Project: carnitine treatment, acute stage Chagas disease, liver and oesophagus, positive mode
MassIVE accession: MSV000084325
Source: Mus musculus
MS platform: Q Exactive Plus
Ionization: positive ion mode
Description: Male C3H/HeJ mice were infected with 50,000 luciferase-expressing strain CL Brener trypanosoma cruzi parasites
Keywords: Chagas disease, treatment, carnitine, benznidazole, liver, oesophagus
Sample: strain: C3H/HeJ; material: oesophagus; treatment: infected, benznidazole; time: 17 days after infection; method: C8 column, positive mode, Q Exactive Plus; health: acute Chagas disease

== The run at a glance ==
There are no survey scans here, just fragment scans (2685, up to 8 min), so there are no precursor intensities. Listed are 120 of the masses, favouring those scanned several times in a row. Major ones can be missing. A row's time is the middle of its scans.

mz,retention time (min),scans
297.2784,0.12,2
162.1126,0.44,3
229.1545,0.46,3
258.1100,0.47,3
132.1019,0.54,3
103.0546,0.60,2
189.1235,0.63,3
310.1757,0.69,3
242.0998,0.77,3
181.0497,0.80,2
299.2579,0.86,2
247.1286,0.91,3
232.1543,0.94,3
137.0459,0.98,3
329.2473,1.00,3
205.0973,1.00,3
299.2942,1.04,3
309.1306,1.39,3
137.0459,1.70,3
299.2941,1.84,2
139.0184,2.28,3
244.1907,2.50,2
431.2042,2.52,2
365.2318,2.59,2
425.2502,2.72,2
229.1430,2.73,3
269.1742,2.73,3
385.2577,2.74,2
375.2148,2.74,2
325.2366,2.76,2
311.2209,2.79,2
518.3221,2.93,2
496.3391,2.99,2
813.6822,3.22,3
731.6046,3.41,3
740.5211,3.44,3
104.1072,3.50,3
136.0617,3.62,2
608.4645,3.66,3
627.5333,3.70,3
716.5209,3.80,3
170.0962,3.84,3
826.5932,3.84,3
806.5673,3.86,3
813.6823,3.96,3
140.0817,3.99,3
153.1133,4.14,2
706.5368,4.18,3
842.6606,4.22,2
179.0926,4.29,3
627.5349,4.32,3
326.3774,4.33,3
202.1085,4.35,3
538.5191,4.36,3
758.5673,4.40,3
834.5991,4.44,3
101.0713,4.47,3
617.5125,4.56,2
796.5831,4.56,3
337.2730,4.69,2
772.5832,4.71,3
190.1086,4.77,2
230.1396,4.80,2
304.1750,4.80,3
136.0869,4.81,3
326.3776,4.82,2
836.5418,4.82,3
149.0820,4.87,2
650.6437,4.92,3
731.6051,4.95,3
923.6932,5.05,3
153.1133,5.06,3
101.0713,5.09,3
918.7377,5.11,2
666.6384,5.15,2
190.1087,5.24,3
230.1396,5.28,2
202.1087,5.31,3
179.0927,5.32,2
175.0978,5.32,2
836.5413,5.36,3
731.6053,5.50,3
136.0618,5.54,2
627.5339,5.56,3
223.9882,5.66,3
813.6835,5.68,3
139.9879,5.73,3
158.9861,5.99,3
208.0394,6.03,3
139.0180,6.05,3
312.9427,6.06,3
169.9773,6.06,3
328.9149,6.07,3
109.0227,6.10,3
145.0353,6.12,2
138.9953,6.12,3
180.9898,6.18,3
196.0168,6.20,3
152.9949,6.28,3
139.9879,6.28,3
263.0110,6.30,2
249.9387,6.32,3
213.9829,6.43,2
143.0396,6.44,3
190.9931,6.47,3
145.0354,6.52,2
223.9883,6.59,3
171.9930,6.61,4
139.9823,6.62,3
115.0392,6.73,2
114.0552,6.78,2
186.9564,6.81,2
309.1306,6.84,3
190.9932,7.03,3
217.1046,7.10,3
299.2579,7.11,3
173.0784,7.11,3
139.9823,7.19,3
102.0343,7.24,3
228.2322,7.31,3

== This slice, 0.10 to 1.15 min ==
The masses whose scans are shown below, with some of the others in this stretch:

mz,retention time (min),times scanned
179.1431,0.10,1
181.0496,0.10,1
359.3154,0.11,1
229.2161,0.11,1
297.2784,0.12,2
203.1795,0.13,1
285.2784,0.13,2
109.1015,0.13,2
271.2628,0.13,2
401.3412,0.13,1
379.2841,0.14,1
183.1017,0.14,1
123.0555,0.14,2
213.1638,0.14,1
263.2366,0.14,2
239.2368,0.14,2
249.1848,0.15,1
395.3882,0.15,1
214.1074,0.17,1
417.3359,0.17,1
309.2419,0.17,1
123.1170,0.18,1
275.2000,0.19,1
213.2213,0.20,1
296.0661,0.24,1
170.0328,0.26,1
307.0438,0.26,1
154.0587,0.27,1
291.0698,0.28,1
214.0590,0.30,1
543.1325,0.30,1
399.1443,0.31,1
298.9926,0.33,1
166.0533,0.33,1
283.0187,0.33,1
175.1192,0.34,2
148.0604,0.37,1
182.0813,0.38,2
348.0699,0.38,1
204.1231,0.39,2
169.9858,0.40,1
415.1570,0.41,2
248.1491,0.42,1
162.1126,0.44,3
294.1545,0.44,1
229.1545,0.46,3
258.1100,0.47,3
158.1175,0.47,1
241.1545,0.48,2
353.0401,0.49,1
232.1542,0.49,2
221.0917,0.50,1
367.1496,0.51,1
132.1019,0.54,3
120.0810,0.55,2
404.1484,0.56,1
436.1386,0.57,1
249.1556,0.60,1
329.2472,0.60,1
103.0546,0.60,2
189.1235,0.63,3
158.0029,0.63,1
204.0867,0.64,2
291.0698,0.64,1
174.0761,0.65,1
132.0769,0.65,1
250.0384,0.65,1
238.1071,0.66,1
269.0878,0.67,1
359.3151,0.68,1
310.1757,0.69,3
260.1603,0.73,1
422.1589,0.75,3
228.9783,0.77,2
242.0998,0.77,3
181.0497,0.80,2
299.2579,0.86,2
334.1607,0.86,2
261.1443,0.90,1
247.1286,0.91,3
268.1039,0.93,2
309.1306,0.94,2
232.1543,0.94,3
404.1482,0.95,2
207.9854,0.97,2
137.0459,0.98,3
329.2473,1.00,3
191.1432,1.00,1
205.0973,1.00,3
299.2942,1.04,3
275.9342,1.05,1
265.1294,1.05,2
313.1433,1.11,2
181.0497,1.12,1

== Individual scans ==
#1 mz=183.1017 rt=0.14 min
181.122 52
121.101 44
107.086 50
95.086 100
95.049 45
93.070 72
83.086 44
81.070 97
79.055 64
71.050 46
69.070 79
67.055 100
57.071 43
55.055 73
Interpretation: Level 4: C10H15O3+.
Fragment ions: 55.055: C4H7+; 57.071: C4H9+; 67.055: C5H7+; 69.070: C5H9+; 71.050: C4H7O+; 79.055: C6H7+; 81.070: C6H9+; 83.086: C6H11+; 93.070: C7H9+; 95.049: C6H7O+; 95.086: C7H11+; 107.086: C8H11+; 121.101: C9H13+

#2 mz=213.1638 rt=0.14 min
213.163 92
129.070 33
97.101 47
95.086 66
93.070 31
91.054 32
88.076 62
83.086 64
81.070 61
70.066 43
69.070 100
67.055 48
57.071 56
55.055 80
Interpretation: Fragments with one fitting formula: 129.070 C10H9+, 95.086 C7H11+, 93.070 C7H9+, 91.054 C7H7+, 83.086 C6H11+, 81.070 C6H9+, 69.070 C5H9+, 67.055 C5H7+, 57.071 C4H9+, 55.055 C4H7+.

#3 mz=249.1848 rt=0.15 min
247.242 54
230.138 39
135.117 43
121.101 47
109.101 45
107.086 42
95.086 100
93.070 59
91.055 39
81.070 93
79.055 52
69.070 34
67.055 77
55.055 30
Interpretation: Ion formula C16H25O2+; adduct and structure open. Estimated probability 1.00.
Fragment ions: 55.055: C4H7+; 67.055: C5H7+; 69.070: C5H9+; 79.055: C6H7+; 81.070: C6H9+; 91.055: C7H7+; 93.070: C7H9+; 95.086: C7H11+; 107.086: C8H11+; 109.101: C8H13+; 121.101: C9H13+; 135.117: C10H15+

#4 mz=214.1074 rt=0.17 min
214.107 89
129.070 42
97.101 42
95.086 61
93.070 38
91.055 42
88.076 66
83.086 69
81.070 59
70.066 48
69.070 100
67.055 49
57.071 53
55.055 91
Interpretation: Ion formula C10H16NO4+; adduct and structure open. Estimated probability 0.94.
Fragment ions: 55.055: C4H7+; 57.071: C4H9+; 67.055: C5H7+; 69.070: C5H9+; 81.070: C6H9+; 83.086: C6H11+; 91.055: C7H7+; 93.070: C7H9+; 95.086: C7H11+; 97.101: C7H13+; 214.107: C10H16NO4+ (precursor)

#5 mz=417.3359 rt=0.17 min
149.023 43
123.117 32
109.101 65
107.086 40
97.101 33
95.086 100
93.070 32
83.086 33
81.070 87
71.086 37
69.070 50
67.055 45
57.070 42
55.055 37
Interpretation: Ion formula C27H45O3+; adduct and structure open. Estimated probability 1.00.
Fragment ions: 55.055: C4H7+; 57.070: C4H9+; 67.055: C5H7+; 69.070: C5H9+; 71.086: C5H11+; 81.070: C6H9+; 83.086: C6H11+; 93.070: C7H9+; 95.086: C7H11+; 97.101: C7H13+; 107.086: C8H11+; 109.101: C8H13+; 123.117: C9H15+; 149.023: C8H5O3+

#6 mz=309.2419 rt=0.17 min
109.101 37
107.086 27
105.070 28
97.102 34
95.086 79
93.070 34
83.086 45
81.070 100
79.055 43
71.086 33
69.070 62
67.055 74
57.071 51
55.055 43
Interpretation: Ion formula C19H33O3+; adduct and structure open. Estimated probability 1.00. Likely class: Fatty Acyls.
Fragment ions: 55.055: C4H7+; 57.071: C4H9+; 67.055: C5H7+; 69.070: C5H9+; 71.086: C5H11+; 79.055: C6H7+; 81.070: C6H9+; 83.086: C6H11+; 93.070: C7H9+; 95.086: C7H11+; 97.102: C7H13+; 105.070: C8H9+; 107.086: C8H11+; 109.101: C8H13+

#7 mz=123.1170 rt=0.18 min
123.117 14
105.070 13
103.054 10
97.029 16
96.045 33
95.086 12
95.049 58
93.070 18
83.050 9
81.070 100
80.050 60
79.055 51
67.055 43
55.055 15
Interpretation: Ion formula C9H15+; adduct and structure open. Estimated probability 1.00.
Fragment ions: 55.055: C4H7+; 67.055: C5H7+; 79.055: C6H7+; 81.070: C6H9+; 93.070: C7H9+; 95.086: C7H11+; 123.117: C9H15+ (precursor)

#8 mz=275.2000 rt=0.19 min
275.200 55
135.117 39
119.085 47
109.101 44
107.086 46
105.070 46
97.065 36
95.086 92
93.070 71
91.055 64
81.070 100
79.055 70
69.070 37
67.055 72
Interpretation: Ion formula C18H27O2+; adduct and structure open. Estimated probability 1.00. Likely class: Fatty Acyls.
Fragment ions: 67.055: C5H7+; 69.070: C5H9+; 79.055: C6H7+; 81.070: C6H9+; 91.055: C7H7+; 93.070: C7H9+; 95.086: C7H11+; 97.065: C6H9O+; 105.070: C8H9+; 107.086: C8H11+; 109.101: C8H13+; 119.085: C9H11+; 135.117: C10H15+; 275.200: C18H27O2+ (precursor)

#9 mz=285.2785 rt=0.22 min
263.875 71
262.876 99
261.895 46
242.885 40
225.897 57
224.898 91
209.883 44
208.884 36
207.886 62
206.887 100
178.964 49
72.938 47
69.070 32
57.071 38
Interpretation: Tentative composition C18H37O2+. Much of the strong signal is not assigned to this ion.

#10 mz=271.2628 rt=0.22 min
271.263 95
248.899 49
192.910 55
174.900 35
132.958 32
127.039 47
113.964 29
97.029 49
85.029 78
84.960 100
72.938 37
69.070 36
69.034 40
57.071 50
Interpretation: Likely formula C17H34O2 ([M+H]+, ion C17H35O2+). Much of the strong signal is not assigned to this ion.

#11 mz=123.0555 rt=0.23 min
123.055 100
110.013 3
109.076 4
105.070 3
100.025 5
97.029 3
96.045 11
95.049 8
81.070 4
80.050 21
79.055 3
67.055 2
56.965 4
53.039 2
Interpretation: Tentative composition C6H7N2O+. A better scan would help confirm this.

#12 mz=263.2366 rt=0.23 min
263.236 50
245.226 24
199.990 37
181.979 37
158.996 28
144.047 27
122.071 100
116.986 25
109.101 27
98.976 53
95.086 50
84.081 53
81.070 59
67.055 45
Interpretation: Fragments with one fitting formula: 109.101 C8H13+, 95.086 C7H11+, 81.070 C6H9+, 67.055 C5H7+.

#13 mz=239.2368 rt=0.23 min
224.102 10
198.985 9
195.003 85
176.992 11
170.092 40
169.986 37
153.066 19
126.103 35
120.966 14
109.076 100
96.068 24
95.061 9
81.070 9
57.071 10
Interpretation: Ion formula C16H31O+; adduct and structure open. A better scan would help confirm this. Much of the strong signal is not assigned to this ion.

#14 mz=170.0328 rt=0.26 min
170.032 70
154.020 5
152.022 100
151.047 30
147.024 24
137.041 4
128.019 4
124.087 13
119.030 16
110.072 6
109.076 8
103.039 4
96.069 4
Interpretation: Tentatively Creatine, CN(CC(=O)O)C(=N)N (C4H9N3O2, [M+K]+). Another ion of the same compound would help confirm this. Estimated probability 0.51.
Fragment ions: 152.022: C4H7KN3O+; 170.032: C4H9KN3O2+ (precursor)

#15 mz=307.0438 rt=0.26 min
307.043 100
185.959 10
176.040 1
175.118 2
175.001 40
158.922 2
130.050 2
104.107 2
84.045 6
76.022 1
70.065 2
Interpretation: [M+K]+ of C10H12N4O5, probably Inosine, O=c1nc[nH]c2c1ncn2C1OC(CO)C(O)C1O. Another ion of the same compound would help confirm this. Estimated probability 0.75.
Fragment ions: 70.065: C4H8N+; 84.045: C4H6NO+; 130.050: C5H8NO3+; 175.001: C5H4KN4O+; 307.043: C10H12KN4O5+ (precursor)

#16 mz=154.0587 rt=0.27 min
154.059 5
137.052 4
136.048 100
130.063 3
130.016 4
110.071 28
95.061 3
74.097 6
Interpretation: Elutes with scan 14, and together they fit one molecule, C4H9N3O2, as [M+K]+ there and [M+Na]+ here. [M+Na]+ of C4H9N3O2, probably Creatine, CN(CC(=O)O)C(=N)N. Estimated probability 0.74. Likely class: Carboxylic acids and derivatives. Another ion of the same compound would help confirm this.
Fragment ions: 136.048: C4H7N3NaO+; 154.059: C4H9N3NaO2+ (precursor)

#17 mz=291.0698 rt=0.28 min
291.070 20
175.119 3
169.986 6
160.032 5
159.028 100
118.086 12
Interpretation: Comes out with scan 15, and the two masses fit one molecule, C10H12N4O5, as [M+K]+ there and [M+Na]+ here. [M+Na]+ of C10H12N4O5, probably Inosine, O=c1nc[nH]c2c1ncn2C1OC(CO)C(O)C1O. Estimated probability 0.74. Likely class: Purine nucleosides.
Possible structures for C10H12N4O5 [M+Na]+ (probability): 0.74 Inosine, O=c1nc[nH]c2c1ncn2C1OC(CO)C(O)C1O; 0.04 Allopurinol riboside, OCC1OC(n2ncc3c(O)ncnc32)C(O)C1O; 0.22 not listed
Fragment ions: 159.028: C5H4N4NaO+; 291.070: C10H12N4NaO5+ (precursor)

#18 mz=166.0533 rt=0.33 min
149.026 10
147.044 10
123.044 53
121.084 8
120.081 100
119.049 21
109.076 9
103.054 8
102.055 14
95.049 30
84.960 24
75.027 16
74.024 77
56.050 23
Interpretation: Mass differences fit NH3 to 149.026. Fragments with one fitting formula: 103.054 C8H7+, 102.055 C4H8NO2+, 74.024 C2H4NO2+, 56.050 C3H6N+.

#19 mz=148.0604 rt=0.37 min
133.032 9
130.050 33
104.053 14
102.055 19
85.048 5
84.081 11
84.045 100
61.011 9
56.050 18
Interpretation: Best structure, with high confidence: glutamic acid, NC(CCC(=O)O)C(=O)O (C5H9NO4, [M+H]+). Estimated probability 0.98. Likely class: Carboxylic acids and derivatives.
Possible structures for C5H9NO4 [M+H]+ (probability): 0.98 glutamic acid, NC(CCC(=O)O)C(=O)O; 0.02 not listed
Fragment ions: 56.050: C3H6N+; 84.045: C4H6NO+; 102.055: C4H8NO2+; 130.050: C5H8NO3+

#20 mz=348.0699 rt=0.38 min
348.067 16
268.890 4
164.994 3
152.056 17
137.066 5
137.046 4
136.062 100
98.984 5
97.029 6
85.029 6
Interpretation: Tentative: 3'-AMP (C10H14N5O7P, [M+H]+), Nc1ncnc2c1ncn2C1OC(CO)C(OP(=O)(O)O)C1O, or a close isomer. Ambiguous: adenosine 5'-monophosphate (Nc1ncnc2c1ncn2C1OC(COP(=O)(O)O)C(O)C1O) fits too. (Nucleosides, nucleotides, and analogues > Ribonucleoside 3'-phosphates).
Fragment ions: 85.029: C4H5O2+; 97.029: C5H5O2+; 98.984: H4O4P+

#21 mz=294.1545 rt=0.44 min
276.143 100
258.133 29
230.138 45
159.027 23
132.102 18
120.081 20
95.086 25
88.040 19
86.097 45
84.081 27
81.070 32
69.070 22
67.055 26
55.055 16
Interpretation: Likely formula C12H23NO7 ([M+H]+, ion C12H24NO7+). Estimated probability 0.97.
Fragment ions: 55.055: C4H7+; 67.055: C5H7+; 69.070: C5H9+; 81.070: C6H9+; 84.081: C5H10N+; 86.097: C5H12N+; 88.040: C3H6NO2+; 95.086: C7H11+; 120.081: C8H10N+; 132.102: C6H14NO2+; 230.138: C11H20NO4+; 258.133: C12H20NO5+; 276.143: C12H22NO6+

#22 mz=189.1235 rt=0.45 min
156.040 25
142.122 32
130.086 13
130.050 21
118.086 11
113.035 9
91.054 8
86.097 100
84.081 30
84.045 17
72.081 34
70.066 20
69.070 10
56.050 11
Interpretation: Likely formula C8H16N2O3 ([M+H]+, ion C8H17N2O3+). Estimated probability 0.91.
Fragment ions: 56.050: C3H6N+; 69.070: C5H9+; 70.066: C4H8N+; 72.081: C4H10N+; 84.045: C4H6NO+; 84.081: C5H10N+; 86.097: C5H12N+; 91.054: C7H7+; 118.086: C5H12NO2+; 130.050: C5H8NO3+; 130.086: C6H12NO2+

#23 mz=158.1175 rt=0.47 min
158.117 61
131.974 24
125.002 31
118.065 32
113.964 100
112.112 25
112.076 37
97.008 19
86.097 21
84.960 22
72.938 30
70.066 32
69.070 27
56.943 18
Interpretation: Ion formula C8H16NO2+; adduct and structure open. May be an in-source fragment.

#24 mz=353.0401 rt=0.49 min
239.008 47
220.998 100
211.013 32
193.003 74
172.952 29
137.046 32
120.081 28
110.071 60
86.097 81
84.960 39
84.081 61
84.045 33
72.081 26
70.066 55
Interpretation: Mass differences fit C5H8O4 to 220.998. Fragments with one fitting formula: 120.081 C8H10N+, 110.071 C5H8N3+, 86.097 C5H12N+, 84.081 C5H10N+, 84.045 C4H6NO+, 72.081 C4H10N+, 70.066 C4H8N+. Tentative formulas, best first: C12H14N2NaO7S+ 0.08.

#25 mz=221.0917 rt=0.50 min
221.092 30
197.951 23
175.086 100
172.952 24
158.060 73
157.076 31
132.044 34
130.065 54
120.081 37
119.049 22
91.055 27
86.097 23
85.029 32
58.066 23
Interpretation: Likely formula C11H12N2O3 ([M+H]+, ion C11H13N2O3+). Estimated probability 0.95.
Possible structures for C11H12N2O3 [M+H]+ (probability): 0.41 Oxindolylalanine, NC(CC1C(=O)Nc2ccccc21)C(=O)O; 0.04 O=C(O)C1CC2c3ccccc3NOC2N1; 0.04 O=C(O)C1CC2(O)c3ccccc3NC2N1; 0.03 NC1CC2(O)C(O)c3ccccc3N2C1=O (in silico); 0.48 not listed
Fragment ions: 58.066: C3H8N+; 85.029: C4H5O2+; 91.055: C7H7+; 119.049: C8H7O+; 120.081: C8H10N+; 130.065: C9H8N+; 132.044: C8H6NO+; 157.076: C10H9N2+; 158.060: C10H8NO+; 175.086: C10H11N2O+; 221.092: C11H13N2O3+ (precursor)

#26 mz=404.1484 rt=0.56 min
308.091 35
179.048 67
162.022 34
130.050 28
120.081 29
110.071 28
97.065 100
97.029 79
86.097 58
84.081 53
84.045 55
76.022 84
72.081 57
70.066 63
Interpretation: Likely formula C16H25N3O7S ([M+H]+, ion C16H26N3O7S+). Estimated probability 0.85. Likely class: Carboxylic acids and derivatives.
Fragment ions: 70.066: C4H8N+; 72.081: C4H10N+; 76.022: C2H6NS+; 84.045: C4H6NO+; 84.081: C5H10N+; 86.097: C5H12N+; 97.029: C5H5O2+; 97.065: C6H9O+; 110.071: C5H8N3+; 120.081: C8H10N+; 130.050: C5H8NO3+; 162.022: C5H8NO3S+; 308.091: C10H18N3O6S+

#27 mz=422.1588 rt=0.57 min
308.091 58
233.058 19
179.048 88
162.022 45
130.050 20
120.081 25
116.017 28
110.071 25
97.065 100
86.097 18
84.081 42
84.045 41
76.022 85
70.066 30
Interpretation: Likely formula C16H27N3O8S ([M+H]+, ion C16H28N3O8S+). Estimated probability 0.82. Likely class: Carboxylic acids and derivatives.
Possible structures for C16H27N3O8S [M+H]+ (probability): 0.13 CCC(O)C(CC=O)SCC(NC(=O)CCC(N)C(=O)O)C(=O)NCC(=O)O (in silico); 0.87 not listed
Fragment ions: 70.066: C4H8N+; 76.022: C2H6NS+; 84.045: C4H6NO+; 84.081: C5H10N+; 86.097: C5H12N+; 97.065: C6H9O+; 110.071: C5H8N3+; 116.017: C4H6NOS+; 120.081: C8H10N+; 130.050: C5H8NO3+; 308.091: C10H18N3O6S+

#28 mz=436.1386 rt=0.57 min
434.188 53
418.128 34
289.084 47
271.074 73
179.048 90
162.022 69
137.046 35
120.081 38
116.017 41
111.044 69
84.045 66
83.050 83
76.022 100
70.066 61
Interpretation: Likely formula C16H25N3O9S ([M+H]+, ion C16H26N3O9S+). Estimated probability 0.89. Likely class: Carboxylic acids and derivatives.
Fragment ions: 70.066: C4H8N+; 76.022: C2H6NS+; 83.050: C5H7O+; 84.045: C4H6NO+; 111.044: C6H7O2+; 116.017: C4H6NOS+; 120.081: C8H10N+; 137.046: C4H9O5+; 289.084: C11H17N2O5S+; 418.128: C16H24N3O8S+

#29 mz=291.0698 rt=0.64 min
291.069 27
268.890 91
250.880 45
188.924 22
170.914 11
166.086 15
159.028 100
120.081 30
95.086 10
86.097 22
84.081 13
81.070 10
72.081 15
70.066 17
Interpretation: Tentatively Inosine, O=c1nc[nH]c2c1ncn2C1OC(CO)C(O)C1O or a related isomer (C10H12N4O5, [M+Na]+). Estimated probability 0.60.
Possible structures for C10H12N4O5 [M+Na]+ (probability): 0.36 Inosine, O=c1nc[nH]c2c1ncn2C1OC(CO)C(O)C1O; 0.04 O=C1N=CN=C2C1C=NN2C1OC(CO)C(O)C1O; 0.03 2-(hydroxymethyl)-5-(7H-purin-6-yloxy)oxolane-3,4-diol, OCC1OC(Oc2ncnc3nc[nH]c23)C(O)C1O; 0.57 not listed
Fragment ions: 70.066: C4H8N+; 72.081: C4H10N+; 81.070: C6H9+; 84.081: C5H10N+; 95.086: C7H11+; 120.081: C8H10N+; 159.028: C5H4N4NaO+; 166.086: C9H12NO2+; 291.069: C10H12N4NaO5+ (precursor)

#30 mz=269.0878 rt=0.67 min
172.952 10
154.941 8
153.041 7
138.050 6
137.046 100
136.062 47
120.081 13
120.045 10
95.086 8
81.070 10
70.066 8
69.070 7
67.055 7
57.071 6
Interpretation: Appears at about the same time as scan 29, and together they fit one molecule, C10H12N4O5, as [M+Na]+ there and [M+H]+ here. That would make the ion C10H13N4O5+.
Possible structures for C10H12N4O5 [M+H]+ (probability): 0.39 Inosine, O=c1nc[nH]c2c1ncn2C1OC(CO)C(O)C1O; 0.14 Allopurinol riboside, OCC1OC(n2ncc3c(O)ncnc32)C(O)C1O; 0.47 not listed
Fragment ions: 57.071: C4H9+; 67.055: C5H7+; 69.070: C5H9+; 70.066: C4H8N+; 81.070: C6H9+; 95.086: C7H11+; 120.045: C7H6NO+; 120.081: C8H10N+; 136.062: C4H10NO4+; 137.046: C5H5N4O+; 153.041: C5H5N4O2+

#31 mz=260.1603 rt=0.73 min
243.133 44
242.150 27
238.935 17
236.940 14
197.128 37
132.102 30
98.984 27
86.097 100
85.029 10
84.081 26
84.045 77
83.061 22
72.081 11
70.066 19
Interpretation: Likely formula C11H21N3O4 ([M+H]+, ion C11H22N3O4+). Estimated probability 0.99. Likely class: Carboxylic acids and derivatives.
Fragment ions: 70.066: C4H8N+; 72.081: C4H10N+; 83.061: C4H7N2+; 84.045: C4H6NO+; 84.081: C5H10N+; 85.029: C4H5O2+; 86.097: C5H12N+; 132.102: C6H14NO2+; 197.128: C10H17N2O2+; 242.150: C11H20N3O3+

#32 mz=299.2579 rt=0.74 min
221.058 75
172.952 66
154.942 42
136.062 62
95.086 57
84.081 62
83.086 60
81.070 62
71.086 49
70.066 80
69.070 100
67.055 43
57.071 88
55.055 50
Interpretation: Fragments with one fitting formula: 95.086 C7H11+, 84.081 C5H10N+, 83.086 C6H11+, 81.070 C6H9+, 71.086 C5H11+, 70.066 C4H8N+, 69.070 C5H9+, 67.055 C5H7+, 57.071 C4H9+, 55.055 C4H7+.

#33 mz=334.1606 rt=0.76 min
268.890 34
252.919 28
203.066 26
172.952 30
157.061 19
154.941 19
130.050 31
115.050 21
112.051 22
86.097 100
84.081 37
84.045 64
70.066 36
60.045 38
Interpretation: Likely formula C13H23N3O7 ([M+H]+, ion C13H24N3O7+). Estimated probability 0.92.
Fragment ions: 60.045: C2H6NO+; 70.066: C4H8N+; 84.045: C4H6NO+; 84.081: C5H10N+; 86.097: C5H12N+; 112.051: C4H6N3O+; 115.050: C4H7N2O2+; 130.050: C5H8NO3+; 157.061: C6H9N2O3+; 203.066: C7H11N2O5+

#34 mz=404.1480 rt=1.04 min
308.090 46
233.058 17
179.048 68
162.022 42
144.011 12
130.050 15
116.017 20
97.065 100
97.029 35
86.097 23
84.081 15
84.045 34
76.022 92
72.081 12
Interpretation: Likely formula C16H25N3O7S ([M+H]+, ion C16H26N3O7S+). Estimated probability 0.93. Likely class: Carboxylic acids and derivatives.
Fragment ions: 72.081: C4H10N+; 76.022: C2H6NS+; 84.045: C4H6NO+; 84.081: C5H10N+; 86.097: C5H12N+; 97.029: C5H5O2+; 97.065: C6H9O+; 116.017: C4H6NOS+; 130.050: C5H8NO3+; 144.011: C5H6NO2S+; 162.022: C5H8NO3S+; 308.090: C13H14N3O6+

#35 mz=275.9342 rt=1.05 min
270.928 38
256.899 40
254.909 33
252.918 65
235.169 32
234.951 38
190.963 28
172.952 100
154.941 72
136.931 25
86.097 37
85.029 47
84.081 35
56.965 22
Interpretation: Unassigned.

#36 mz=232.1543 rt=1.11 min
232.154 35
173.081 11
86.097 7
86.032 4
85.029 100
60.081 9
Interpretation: CAR 4:0, C11H21NO4, [M+H]+ (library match). Class: acylcarnitine.
Fragment ions: 60.081: C3H10N+; 85.029: C4H5O2+; 173.081: C8H13O4+; 232.154: C11H22NO4+ (precursor)

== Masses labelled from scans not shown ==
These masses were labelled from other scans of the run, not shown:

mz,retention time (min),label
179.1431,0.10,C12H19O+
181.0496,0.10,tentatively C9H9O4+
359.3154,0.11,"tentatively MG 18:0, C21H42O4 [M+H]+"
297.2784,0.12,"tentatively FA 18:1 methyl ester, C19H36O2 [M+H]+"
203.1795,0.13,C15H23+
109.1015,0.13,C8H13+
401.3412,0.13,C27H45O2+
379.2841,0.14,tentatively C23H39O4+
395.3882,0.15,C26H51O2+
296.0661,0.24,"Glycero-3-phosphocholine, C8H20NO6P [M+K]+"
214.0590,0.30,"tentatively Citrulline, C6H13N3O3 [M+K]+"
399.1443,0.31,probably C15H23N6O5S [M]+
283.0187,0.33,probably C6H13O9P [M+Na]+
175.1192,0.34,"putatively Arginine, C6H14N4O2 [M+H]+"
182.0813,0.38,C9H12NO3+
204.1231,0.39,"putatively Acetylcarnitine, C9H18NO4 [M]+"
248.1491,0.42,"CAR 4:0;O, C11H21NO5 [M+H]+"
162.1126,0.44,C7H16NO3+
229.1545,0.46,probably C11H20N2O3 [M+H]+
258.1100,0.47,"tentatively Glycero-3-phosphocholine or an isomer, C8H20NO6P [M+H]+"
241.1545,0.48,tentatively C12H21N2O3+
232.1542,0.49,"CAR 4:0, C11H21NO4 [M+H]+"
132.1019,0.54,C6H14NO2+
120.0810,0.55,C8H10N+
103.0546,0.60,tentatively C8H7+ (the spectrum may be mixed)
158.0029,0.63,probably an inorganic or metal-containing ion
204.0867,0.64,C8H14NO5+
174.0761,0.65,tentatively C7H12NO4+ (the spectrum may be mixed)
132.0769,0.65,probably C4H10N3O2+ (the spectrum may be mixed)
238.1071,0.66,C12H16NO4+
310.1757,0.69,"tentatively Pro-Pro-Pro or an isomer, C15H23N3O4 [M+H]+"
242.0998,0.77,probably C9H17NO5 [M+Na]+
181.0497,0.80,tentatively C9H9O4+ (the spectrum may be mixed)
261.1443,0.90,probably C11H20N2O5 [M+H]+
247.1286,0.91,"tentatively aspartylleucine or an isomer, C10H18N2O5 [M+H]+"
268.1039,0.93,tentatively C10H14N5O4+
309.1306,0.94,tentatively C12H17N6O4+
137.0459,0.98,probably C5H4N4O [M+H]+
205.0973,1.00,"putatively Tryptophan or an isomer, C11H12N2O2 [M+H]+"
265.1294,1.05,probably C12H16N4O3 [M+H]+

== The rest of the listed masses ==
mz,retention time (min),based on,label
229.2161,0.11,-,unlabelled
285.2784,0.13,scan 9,tentatively C18H37O2+ (the spectrum may be mixed)
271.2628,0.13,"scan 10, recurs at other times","probably C17H34O2 [M+H]+ (the spectrum may be mixed) (perhaps background, or a peak's tail)"
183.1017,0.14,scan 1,C10H15O3+
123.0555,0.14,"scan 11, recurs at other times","tentatively C6H7N2O+ (perhaps background, or a peak's tail)"
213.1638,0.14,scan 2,unlabelled
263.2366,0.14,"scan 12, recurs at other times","unlabelled (perhaps background, or a peak's tail)"
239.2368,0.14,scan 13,probably C16H31O+ (the spectrum may be mixed)
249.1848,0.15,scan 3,C16H25O2+
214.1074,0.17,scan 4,C10H16NO4+
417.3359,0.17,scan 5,C27H45O3+
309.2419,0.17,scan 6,C19H33O3+
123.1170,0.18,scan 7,C9H15+
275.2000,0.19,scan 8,C18H27O2+
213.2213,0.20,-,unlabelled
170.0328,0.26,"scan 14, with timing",probably [M+K]+ of the molecule that gives 154.0587 (likely Creatine)
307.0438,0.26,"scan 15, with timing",probably [M+K]+ of the molecule that gives 291.0698 (likely Inosine)
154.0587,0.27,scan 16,"likely Creatine, C4H9N3O2 [M+Na]+"
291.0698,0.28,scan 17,"likely Inosine, C10H12N4O5 [M+Na]+"
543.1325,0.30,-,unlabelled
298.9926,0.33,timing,probably [M+K]+ of the molecule that gives 283.0187 (C6H13O9P)
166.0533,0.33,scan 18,unlabelled
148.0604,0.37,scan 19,"glutamic acid, C5H9NO4 [M+H]+"
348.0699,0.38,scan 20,"tentatively 3'-AMP or an isomer, C10H14N5O7P [M+H]+"
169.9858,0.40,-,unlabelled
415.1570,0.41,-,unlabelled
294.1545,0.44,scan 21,probably C12H23NO7 [M+H]+
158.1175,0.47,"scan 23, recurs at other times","probably C8H16NO2+ (perhaps background, or a peak's tail)"
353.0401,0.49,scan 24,unlabelled
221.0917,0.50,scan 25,probably C11H12N2O3 [M+H]+
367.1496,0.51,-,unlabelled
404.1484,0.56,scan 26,probably C16H25N3O7S [M+H]+
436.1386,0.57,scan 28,probably C16H25N3O9S [M+H]+
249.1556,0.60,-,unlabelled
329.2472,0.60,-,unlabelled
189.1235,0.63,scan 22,probably C8H16N2O3 [M+H]+
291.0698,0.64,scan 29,"tentatively Inosine or an isomer, C10H12N4O5 [M+Na]+"
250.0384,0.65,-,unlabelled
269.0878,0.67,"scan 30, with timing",probably [M+H]+ of the molecule that gives 291.0698 (tentatively Inosine or an isomer)
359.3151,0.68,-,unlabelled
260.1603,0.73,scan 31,probably C11H21N3O4 [M+H]+
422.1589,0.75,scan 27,probably C16H27N3O8S [M+H]+
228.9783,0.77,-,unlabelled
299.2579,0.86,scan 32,unlabelled
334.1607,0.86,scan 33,probably C13H23N3O7 [M+H]+
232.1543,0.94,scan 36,"putatively CAR 4:0, C11H21NO4 [M+H]+"
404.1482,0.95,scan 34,probably C16H25N3O7S [M+H]+
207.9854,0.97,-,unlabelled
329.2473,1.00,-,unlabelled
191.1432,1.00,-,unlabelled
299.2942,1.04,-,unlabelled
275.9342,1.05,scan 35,unlabelled
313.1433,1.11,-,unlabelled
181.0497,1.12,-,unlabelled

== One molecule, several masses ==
- At 0.27 min, 2 masses probably come from one molecule, likely Creatine (C4H9N3O2): 154.0587 [M+Na]+ and 170.0328 [M+K]+.
- At 0.28 min, 2 masses probably come from one molecule, likely Inosine (C10H12N4O5): 291.0698 [M+Na]+ and 307.0438 [M+K]+.
- At 0.33 min, 2 masses probably come from one molecule, C6H13O9P: 283.0187 [M+Na]+ and 298.9926 [M+K]+.
- At 0.64 min, 2 masses probably come from one molecule, tentatively Inosine or an isomer (C10H12N4O5): 291.0698 [M+Na]+ and 269.0878 [M+H]+.